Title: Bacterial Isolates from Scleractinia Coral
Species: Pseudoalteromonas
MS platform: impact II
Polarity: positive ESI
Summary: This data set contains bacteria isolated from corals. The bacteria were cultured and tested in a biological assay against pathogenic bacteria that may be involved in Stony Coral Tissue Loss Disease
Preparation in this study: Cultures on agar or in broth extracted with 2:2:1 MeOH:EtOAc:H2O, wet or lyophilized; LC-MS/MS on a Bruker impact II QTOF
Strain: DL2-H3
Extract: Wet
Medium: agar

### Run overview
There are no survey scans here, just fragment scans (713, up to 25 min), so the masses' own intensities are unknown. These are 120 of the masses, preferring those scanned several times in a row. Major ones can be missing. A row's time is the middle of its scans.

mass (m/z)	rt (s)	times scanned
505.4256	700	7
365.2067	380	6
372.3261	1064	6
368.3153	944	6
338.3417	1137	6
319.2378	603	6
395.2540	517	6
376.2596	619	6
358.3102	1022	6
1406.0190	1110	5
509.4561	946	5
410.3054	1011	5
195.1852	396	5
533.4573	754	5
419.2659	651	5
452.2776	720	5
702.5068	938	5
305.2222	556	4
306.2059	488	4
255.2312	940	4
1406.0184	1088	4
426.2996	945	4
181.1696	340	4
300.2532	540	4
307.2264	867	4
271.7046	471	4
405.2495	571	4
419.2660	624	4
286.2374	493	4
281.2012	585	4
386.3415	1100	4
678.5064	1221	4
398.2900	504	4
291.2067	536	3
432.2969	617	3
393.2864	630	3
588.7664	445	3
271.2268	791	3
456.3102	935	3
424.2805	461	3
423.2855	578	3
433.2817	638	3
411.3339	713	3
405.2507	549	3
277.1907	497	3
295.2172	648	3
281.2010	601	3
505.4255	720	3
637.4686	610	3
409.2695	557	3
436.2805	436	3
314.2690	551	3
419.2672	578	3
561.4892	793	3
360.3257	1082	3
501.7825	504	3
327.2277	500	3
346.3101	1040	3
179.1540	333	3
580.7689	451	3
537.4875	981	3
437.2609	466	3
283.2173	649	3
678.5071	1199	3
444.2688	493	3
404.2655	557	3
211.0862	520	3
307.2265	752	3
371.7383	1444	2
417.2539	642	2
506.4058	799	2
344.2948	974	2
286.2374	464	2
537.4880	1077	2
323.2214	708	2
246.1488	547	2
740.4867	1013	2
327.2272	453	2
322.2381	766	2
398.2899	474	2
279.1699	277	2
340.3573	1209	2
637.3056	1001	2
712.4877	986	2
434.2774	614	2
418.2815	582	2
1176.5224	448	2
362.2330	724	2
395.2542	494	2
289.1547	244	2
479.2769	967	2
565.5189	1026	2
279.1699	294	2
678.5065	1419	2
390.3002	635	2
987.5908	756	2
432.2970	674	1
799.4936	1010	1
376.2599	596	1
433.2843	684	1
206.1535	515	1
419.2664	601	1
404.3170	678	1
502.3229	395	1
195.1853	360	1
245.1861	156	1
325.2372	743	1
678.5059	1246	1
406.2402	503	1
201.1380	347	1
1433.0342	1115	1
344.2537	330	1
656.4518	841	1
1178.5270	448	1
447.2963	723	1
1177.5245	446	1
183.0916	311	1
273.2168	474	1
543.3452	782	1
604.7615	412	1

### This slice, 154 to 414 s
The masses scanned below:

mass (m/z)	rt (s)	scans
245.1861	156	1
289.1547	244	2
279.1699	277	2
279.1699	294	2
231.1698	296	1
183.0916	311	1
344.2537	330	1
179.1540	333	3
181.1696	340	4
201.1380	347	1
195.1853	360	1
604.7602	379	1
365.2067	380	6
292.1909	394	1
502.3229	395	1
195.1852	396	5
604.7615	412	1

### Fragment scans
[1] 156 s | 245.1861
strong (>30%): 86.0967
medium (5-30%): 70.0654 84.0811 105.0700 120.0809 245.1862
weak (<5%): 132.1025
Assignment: [M+H]+ of C12H24N2O3; a weak lead is H-Leu-Ile-OH, CCC(C)C(NC(=O)C(N)CC(C)C)C(=O)O or something close to it. Class: Carboxylic acids and derivatives.
Annotated peaks:
- m/z 245.1862 precursor
- m/z 120.0809 C8H10N+
- m/z 105.0700 C8H9+
- m/z 86.0967 C5H12N+
- m/z 84.0811 C5H10N+
- m/z 70.0654 C4H8N+

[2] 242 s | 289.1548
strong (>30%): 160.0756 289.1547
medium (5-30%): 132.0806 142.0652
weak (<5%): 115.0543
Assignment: The ion is C16H21N2O3+. Class: Indoles and derivatives.
Structure candidates for C16H20N2O3 [M+H]+, most likely first:
- N-[2-(5-hydroxy-1H-indol-3-yl)ethyl]-5-oxohexanamide, CC(=O)CCCC(=O)NCCc1c[nH]c2ccc(O)cc12 (12%)
- something else (88%)
Annotated peaks:
- m/z 289.1547 precursor
- m/z 160.0756 C10H10NO+
- m/z 142.0652 C10H8N+
- m/z 132.0806 C9H10N+

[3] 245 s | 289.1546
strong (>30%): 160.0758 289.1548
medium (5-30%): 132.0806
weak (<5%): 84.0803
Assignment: C16H21N2O3+; most likely C16H20N2O3 as [M+H]+. No structure assigned.
Annotated peaks:
- m/z 289.1548 precursor
- m/z 160.0758 C10H10NO+
- m/z 132.0806 C9H10N+
- m/z 84.0803 C5H10N+

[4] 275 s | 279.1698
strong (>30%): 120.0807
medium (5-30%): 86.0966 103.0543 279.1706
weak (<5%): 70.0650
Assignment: C15H23N2O3+; most likely C15H22N2O3 as [M+H]+. No structure assigned. Class: Carboxylic acids and derivatives.
Structure candidates for C15H22N2O3 [M+H]+, most likely first:
- H-Leu-Phe-OH, CC(C)CC(N)C(=O)NC(Cc1ccccc1)C(=O)O (12%)
- H-Phe-Leu-OH, CC(C)CC(NC(=O)C(N)Cc1ccccc1)C(=O)O (7%)
- Phenylalanylisoleucine, CCC(C)C(NC(=O)C(N)Cc1ccccc1)C(=O)O (4%)
- something else (77%)
Annotated peaks:
- m/z 279.1706 precursor
- m/z 120.0807 C8H10N+
- m/z 103.0543 C8H7+
- m/z 86.0966 C5H12N+

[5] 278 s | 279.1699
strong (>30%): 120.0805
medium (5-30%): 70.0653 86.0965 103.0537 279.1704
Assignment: C15H23N2O3+; most likely C15H22N2O3 as [M+H]+. No structure assigned. Class: Carboxylic acids and derivatives.
Structure candidates for C15H22N2O3 [M+H]+, most likely first:
- H-Phe-Leu-OH, CC(C)CC(NC(=O)C(N)Cc1ccccc1)C(=O)O (12%)
- H-Leu-Phe-OH, CC(C)CC(N)C(=O)NC(Cc1ccccc1)C(=O)O (8%)
- Phenylalanylisoleucine, CCC(C)C(NC(=O)C(N)Cc1ccccc1)C(=O)O (4%)
- something else (76%)
Annotated peaks:
- m/z 279.1704 precursor
- m/z 120.0805 C8H10N+
- m/z 103.0537 C8H7+
- m/z 86.0965 C5H12N+
- m/z 70.0653 C4H8N+

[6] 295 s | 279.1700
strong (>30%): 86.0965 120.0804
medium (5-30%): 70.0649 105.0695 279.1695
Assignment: [M+H]+ of C15H22N2O3; a weak lead is H-Leu-Phe-OH, CC(C)CC(N)C(=O)NC(Cc1ccccc1)C(=O)O or something close to it. Class: Carboxylic acids and derivatives.
Annotated peaks:
- m/z 279.1695 precursor
- m/z 120.0804 C8H10N+
- m/z 105.0695 C8H9+
- m/z 86.0965 C5H12N+
- m/z 70.0649 C4H8N+

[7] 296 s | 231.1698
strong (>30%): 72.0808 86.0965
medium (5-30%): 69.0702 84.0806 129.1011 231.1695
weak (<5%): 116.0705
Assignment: [M+H]+ of C11H22N2O3; a weak lead is H-Ile-Val-OH, CCC(C)C(N)C(=O)NC(C(=O)O)C(C)C or something close to it. Class: Carboxylic acids and derivatives.
Annotated peaks:
- m/z 231.1695 precursor
- m/z 116.0705 C5H10NO2+
- m/z 86.0965 C5H12N+
- m/z 84.0806 C5H10N+
- m/z 72.0808 C4H10N+
- m/z 69.0702 C5H9+

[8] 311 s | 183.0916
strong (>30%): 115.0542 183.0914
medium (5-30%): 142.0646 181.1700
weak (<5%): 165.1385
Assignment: Likely Harman, Cc1nccc2c1[nH]c1ccccc12 or a close isomer (C12H10N2, [M+H]+).
Structure candidates for C12H10N2 [M+H]+, most likely first:
- Harman, Cc1nccc2c1[nH]c1ccccc12 (48%)
- Marinoquinoline A, Cc1nc2ccccc2c2cc[nH]c12 (4%)
- something else (48%)
Annotated peaks:
- m/z 183.0914 precursor
- m/z 142.0646 C10H8N+ (loss of C2H3N)
- m/z 115.0542 C9H7+ (loss of C3H4N2)

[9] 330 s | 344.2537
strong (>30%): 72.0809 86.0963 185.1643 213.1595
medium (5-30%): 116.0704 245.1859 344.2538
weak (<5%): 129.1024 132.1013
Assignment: C17H34N3O4+; most likely C17H33N3O4 as [M+H]+. No structure assigned. Class: Polypeptides.
Structure candidates for C17H33N3O4 [M+H]+, most likely first:
- Val-Ile-Ile, CCC(C)C(NC(=O)C(NC(=O)C(N)C(C)C)C(C)CC)C(=O)O (6%)
- Val-Ile-Leu, CCC(C)C(NC(=O)C(N)C(C)C)C(=O)NC(CC(C)C)C(=O)O (4%)
- Val-Leu-Ile, CCC(C)C(NC(=O)C(CC(C)C)NC(=O)C(N)C(C)C)C(=O)O (3%)
- something else (87%)
Annotated peaks:
- m/z 344.2538 precursor
- m/z 245.1859 C12H25N2O3+ (loss of C5H9NO)
- m/z 213.1595 C11H21N2O2+
- m/z 185.1643 C10H21N2O+
- m/z 116.0704 C5H10NO2+
- m/z 86.0963 C5H12N+
- m/z 72.0809 C4H10N+

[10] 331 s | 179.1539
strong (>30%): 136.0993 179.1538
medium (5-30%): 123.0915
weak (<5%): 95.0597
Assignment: C11H19N2+; most likely C11H18N2 as [M+H]+. No structure assigned.
Structure candidates for C11H18N2 [M+H]+, most likely first:
- CC(C)Cc1cnc(C(C)C)cn1 (7%)
- 2-(2-methylpropyl)-5,6,7,8-tetrahydroimidazo[1,2-a]pyridine, CC(C)Cc1cn2c(n1)CCCC2 (5%)
- 3-(2-methylpropyl)-5,6,7,8-tetrahydroimidazo[1,2-a]pyridine, CC(C)Cc1cnc2n1CCCC2 (3%)
- something else (85%)
Annotated peaks:
- m/z 179.1538 precursor
- m/z 136.0993 C8H12N2+•
- m/z 123.0915 C7H11N2+ (loss of C4H8)
- m/z 95.0597 C5H7N2+ (loss of C6H12)

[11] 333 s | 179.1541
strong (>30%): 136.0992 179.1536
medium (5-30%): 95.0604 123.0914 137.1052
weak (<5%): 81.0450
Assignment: C11H19N2+; most likely C11H18N2 as [M+H]+. No structure assigned.
Structure candidates for C11H18N2 [M+H]+, most likely first:
- CC(C)Cc1cnc(C(C)C)cn1 (7%)
- 2-(2-methylpropyl)-5,6,7,8-tetrahydroimidazo[1,2-a]pyridine, CC(C)Cc1cn2c(n1)CCCC2 (5%)
- 3-(2-methylpropyl)-5,6,7,8-tetrahydroimidazo[1,2-a]pyridine, CC(C)Cc1cnc2n1CCCC2 (3%)
- something else (85%)
Annotated peaks:
- m/z 179.1536 precursor
- m/z 136.0992 C8H12N2+•
- m/z 123.0914 C7H11N2+ (loss of C4H8)
- m/z 95.0604 C5H7N2+ (loss of C6H12)
- m/z 81.0450 C4H5N2+ (loss of C7H14)

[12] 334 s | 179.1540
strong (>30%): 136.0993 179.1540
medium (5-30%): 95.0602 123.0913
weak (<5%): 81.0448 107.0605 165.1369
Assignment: C11H19N2+; most likely C11H18N2 as [M+H]+. No structure assigned.
Annotated peaks:
- m/z 179.1540 precursor
- m/z 136.0993 C8H12N2+•
- m/z 123.0913 C7H11N2+ (loss of C4H8)
- m/z 107.0605 C6H7N2+ (loss of C5H12)
- m/z 95.0602 C5H7N2+ (loss of C6H12)
- m/z 81.0448 C4H5N2+ (loss of C7H14)

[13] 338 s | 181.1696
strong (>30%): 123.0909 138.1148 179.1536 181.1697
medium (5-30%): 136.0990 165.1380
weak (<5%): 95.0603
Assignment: C11H21N2+; most likely C11H20N2 as [M+H]+. No structure assigned.
Structure candidates for C11H20N2 [M+H]+, most likely first:
- 2,5-bis(2-methylpropyl)-1H-imidazole, CC(C)Cc1cnc(CC(C)C)[nH]1 (8%)
- 2,5-dibutyl-1H-imidazole, CCCCc1cnc(CCCC)[nH]1 (8%)
- something else (84%)
Annotated peaks:
- m/z 181.1697 precursor
- m/z 165.1380 C10H17N2+ (loss of CH4)
- m/z 123.0909 C7H11N2+ (loss of C4H10)
- m/z 95.0603 C5H7N2+ (loss of C6H14)

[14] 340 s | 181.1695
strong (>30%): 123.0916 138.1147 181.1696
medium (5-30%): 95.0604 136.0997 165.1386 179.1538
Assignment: C11H21N2+; most likely C11H20N2 as [M+H]+. No structure assigned.
Structure candidates for C11H20N2 [M+H]+, most likely first:
- 2,5-bis(2-methylpropyl)-1H-imidazole, CC(C)Cc1cnc(CC(C)C)[nH]1 (8%)
- 2,5-dibutyl-1H-imidazole, CCCCc1cnc(CCCC)[nH]1 (8%)
- something else (84%)
Annotated peaks:
- m/z 181.1696 precursor
- m/z 165.1386 C10H17N2+ (loss of CH4)
- m/z 123.0916 C7H11N2+ (loss of C4H10)
- m/z 95.0604 C5H7N2+ (loss of C6H14)

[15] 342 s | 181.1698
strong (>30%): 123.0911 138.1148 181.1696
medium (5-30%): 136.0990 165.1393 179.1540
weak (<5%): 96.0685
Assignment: C11H21N2+; most likely C11H20N2 as [M+H]+. No structure assigned.
Structure candidates for C11H20N2 [M+H]+, most likely first:
- 2,5-bis(2-methylpropyl)-1H-imidazole, CC(C)Cc1cnc(CC(C)C)[nH]1 (8%)
- 2,5-dibutyl-1H-imidazole, CCCCc1cnc(CCCC)[nH]1 (8%)
- something else (84%)
Annotated peaks:
- m/z 181.1696 precursor
- m/z 165.1393 C10H17N2+ (loss of CH4)
- m/z 123.0911 C7H11N2+ (loss of C4H10)

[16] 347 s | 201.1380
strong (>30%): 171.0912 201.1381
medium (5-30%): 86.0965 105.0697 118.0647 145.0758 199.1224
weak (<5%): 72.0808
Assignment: Tentatively 2-butan-2-yl-5-phenyl-1H-imidazole, CCC(C)c1ncc(-c2ccccc2)[nH]1 (C13H16N2, [M+H]+). Class: Azoles.
Structure candidates for C13H16N2 [M+H]+, most likely first:
- 2-butan-2-yl-5-phenyl-1H-imidazole, CCC(C)c1ncc(-c2ccccc2)[nH]1 (69%)
- something else (31%)
Annotated peaks:
- m/z 201.1381 precursor
- m/z 171.0912 C11H11N2+ (loss of C2H6)
- m/z 145.0758 C9H9N2+ (loss of C4H8)
- m/z 118.0647 C8H8N+ (loss of C5H9N)
- m/z 105.0697 C8H9+ (loss of C5H8N2)
- m/z 86.0965 C5H12N+
- m/z 72.0808 C4H10N+

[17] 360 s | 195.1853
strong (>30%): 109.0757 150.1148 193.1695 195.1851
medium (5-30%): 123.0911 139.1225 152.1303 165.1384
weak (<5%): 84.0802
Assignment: The ion is C12H23N2+.

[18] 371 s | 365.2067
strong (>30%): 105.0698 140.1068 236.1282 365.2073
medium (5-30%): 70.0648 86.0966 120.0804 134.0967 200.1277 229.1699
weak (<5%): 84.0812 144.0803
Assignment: Candidate ion formulas, none certain: C19H29N2O5+ 0.88. The first would be C19H28N2O5 as [M+H]+. Under C19H29N2O5+: fragments: 236.1282 C13H18NO3+, 229.1699 C15H21N2+, 200.1277 C10H18NO3+, 140.1068 C8H14NO+, 134.0967 C9H12N+, 120.0804 C8H10N+, 105.0698 C8H9+, 86.0966 C5H12N+, 84.0812 C5H10N+, 70.0648 C4H8N+.

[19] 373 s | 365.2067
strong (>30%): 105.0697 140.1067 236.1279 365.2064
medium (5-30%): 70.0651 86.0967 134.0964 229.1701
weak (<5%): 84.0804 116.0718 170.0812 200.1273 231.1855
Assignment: Candidate ion formulas, none certain: C19H29N2O5+ 0.84. The first would be C19H28N2O5 as [M+H]+. Under C19H29N2O5+: assigned product ions: 236.1279 C13H18NO3+, 231.1855 C15H23N2+, 229.1701 C15H21N2+, 200.1273 C10H18NO3+, 140.1067 C8H14NO+, 134.0964 C9H12N+, 105.0697 C8H9+, 86.0967 C5H12N+, 84.0804 C5H10N+, 70.0651 C4H8N+.

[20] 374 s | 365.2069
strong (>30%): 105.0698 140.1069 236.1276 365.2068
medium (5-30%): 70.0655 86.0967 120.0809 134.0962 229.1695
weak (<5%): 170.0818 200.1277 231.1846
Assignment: Candidate ion formulas, none certain: C19H29N2O5+ 0.87. The first would be C19H28N2O5 as [M+H]+. Under C19H29N2O5+: fragments: 236.1276 C13H18NO3+, 231.1846 C15H23N2+, 229.1695 C15H21N2+, 200.1277 C10H18NO3+, 140.1069 C8H14NO+, 134.0962 C9H12N+, 120.0809 C8H10N+, 105.0698 C8H9+, 86.0967 C5H12N+, 70.0655 C4H8N+.

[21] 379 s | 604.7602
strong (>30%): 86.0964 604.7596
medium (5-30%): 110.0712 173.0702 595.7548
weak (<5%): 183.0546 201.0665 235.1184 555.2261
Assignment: Low-mass fragments fit 110.0712 C5H8N3+, 86.0964 C5H12N+. Possible markers: 110.0712 (histidine immonium), 86.0964 (leucine or isoleucine immonium).

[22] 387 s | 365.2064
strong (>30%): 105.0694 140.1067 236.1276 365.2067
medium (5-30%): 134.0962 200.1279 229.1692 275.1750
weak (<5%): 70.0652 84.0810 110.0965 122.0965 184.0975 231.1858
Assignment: Candidate ion formulas, none certain: C19H29N2O5+ 0.85. The first would be C19H28N2O5 as [M+H]+. Under C19H29N2O5+: assigned product ions: 275.1750 C16H23N2O2+, 236.1276 C13H18NO3+, 229.1692 C15H21N2+, 200.1279 C10H18NO3+, 140.1067 C8H14NO+, 134.0962 C9H12N+, 105.0694 C8H9+, 84.0810 C5H10N+.

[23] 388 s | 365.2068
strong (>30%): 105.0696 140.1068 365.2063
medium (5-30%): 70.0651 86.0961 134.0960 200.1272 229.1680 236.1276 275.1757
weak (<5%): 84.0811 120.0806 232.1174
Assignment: Candidate ion formulas, none certain: C19H29N2O5+ 0.87. The first would be C19H28N2O5 as [M+H]+. Under C19H29N2O5+: fragments: 275.1757 C16H23N2O2+, 236.1276 C13H18NO3+, 232.1174 C10H18NO5+, 200.1272 C10H18NO3+, 140.1068 C8H14NO+, 134.0960 C9H12N+, 105.0696 C8H9+, 86.0961 C5H12N+, 84.0811 C5H10N+, 70.0651 C4H8N+.

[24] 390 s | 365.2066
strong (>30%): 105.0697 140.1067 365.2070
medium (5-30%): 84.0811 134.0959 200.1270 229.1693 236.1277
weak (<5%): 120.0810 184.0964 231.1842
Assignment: Candidate ion formulas, none certain: C19H29N2O5+ 0.86. The first would be C19H28N2O5 as [M+H]+. Under C19H29N2O5+: fragments: 236.1277 C13H18NO3+, 229.1693 C15H21N2+, 200.1270 C10H18NO3+, 140.1067 C8H14NO+, 134.0959 C9H12N+, 105.0697 C8H9+, 84.0811 C5H10N+.

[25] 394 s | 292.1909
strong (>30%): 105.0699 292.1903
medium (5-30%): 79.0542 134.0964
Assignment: The ion is C17H26NO3+.
Annotated peaks:
- m/z 292.1903 precursor
- m/z 134.0964 C9H12N+
- m/z 105.0699 C8H9+
- m/z 79.0542 C6H7+

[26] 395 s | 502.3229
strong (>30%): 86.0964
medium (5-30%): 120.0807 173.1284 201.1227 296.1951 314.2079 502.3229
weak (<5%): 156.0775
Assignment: C23H44N5O7+; most likely C23H43N5O7 as [M+H]+. No structure assigned. Class: Polypeptides.
Annotated peaks:
- m/z 502.3229 precursor
- m/z 314.2079 C15H28N3O4+
- m/z 201.1227 C9H17N2O3+
- m/z 173.1284 C8H17N2O2+
- m/z 156.0775 C6H10N3O2+
- m/z 120.0807 C8H10N+
- m/z 86.0964 C5H12N+

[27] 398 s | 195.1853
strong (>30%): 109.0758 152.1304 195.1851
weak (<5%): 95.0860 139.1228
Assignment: The ion is C12H23N2+. Class: Azoles.
Annotated peaks:
- m/z 195.1851 precursor
- m/z 139.1228 C8H15N2+ (loss of C4H8)
- m/z 109.0758 C6H9N2+ (loss of C6H14)

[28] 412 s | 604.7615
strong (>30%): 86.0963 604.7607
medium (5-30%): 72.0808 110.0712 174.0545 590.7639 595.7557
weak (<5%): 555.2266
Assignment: Low-mass fragments fit 110.0712 C5H8N3+, 86.0963 C5H12N+, 72.0808 C4H10N+. Possible markers: 110.0712 (histidine immonium), 86.0963 (leucine or isoleucine immonium).

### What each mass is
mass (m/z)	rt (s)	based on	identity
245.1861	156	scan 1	tentatively H-Leu-Ile-OH or an isomer, C12H24N2O3 [M+H]+
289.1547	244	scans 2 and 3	probably C16H20N2O3 [M+H]+
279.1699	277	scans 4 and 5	probably C15H22N2O3 [M+H]+
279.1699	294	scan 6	tentatively H-Leu-Phe-OH or an isomer, C15H22N2O3 [M+H]+
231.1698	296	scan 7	tentatively H-Ile-Val-OH or an isomer, C11H22N2O3 [M+H]+
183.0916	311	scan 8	likely Harman or an isomer, C12H10N2 [M+H]+
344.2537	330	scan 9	probably C17H33N3O4 [M+H]+
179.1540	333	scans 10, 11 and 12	probably C11H18N2 [M+H]+
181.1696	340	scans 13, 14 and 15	probably C11H20N2 [M+H]+
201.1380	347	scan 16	tentatively 2-butan-2-yl-5-phenyl-1H-imidazole, C13H16N2 [M+H]+
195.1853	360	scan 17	probably C12H23N2+
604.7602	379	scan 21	unlabelled
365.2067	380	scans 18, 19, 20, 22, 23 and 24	unlabelled
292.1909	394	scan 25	C17H26NO3+
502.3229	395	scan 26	probably C23H43N5O7 [M+H]+
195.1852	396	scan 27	C12H23N2+
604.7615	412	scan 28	unlabelled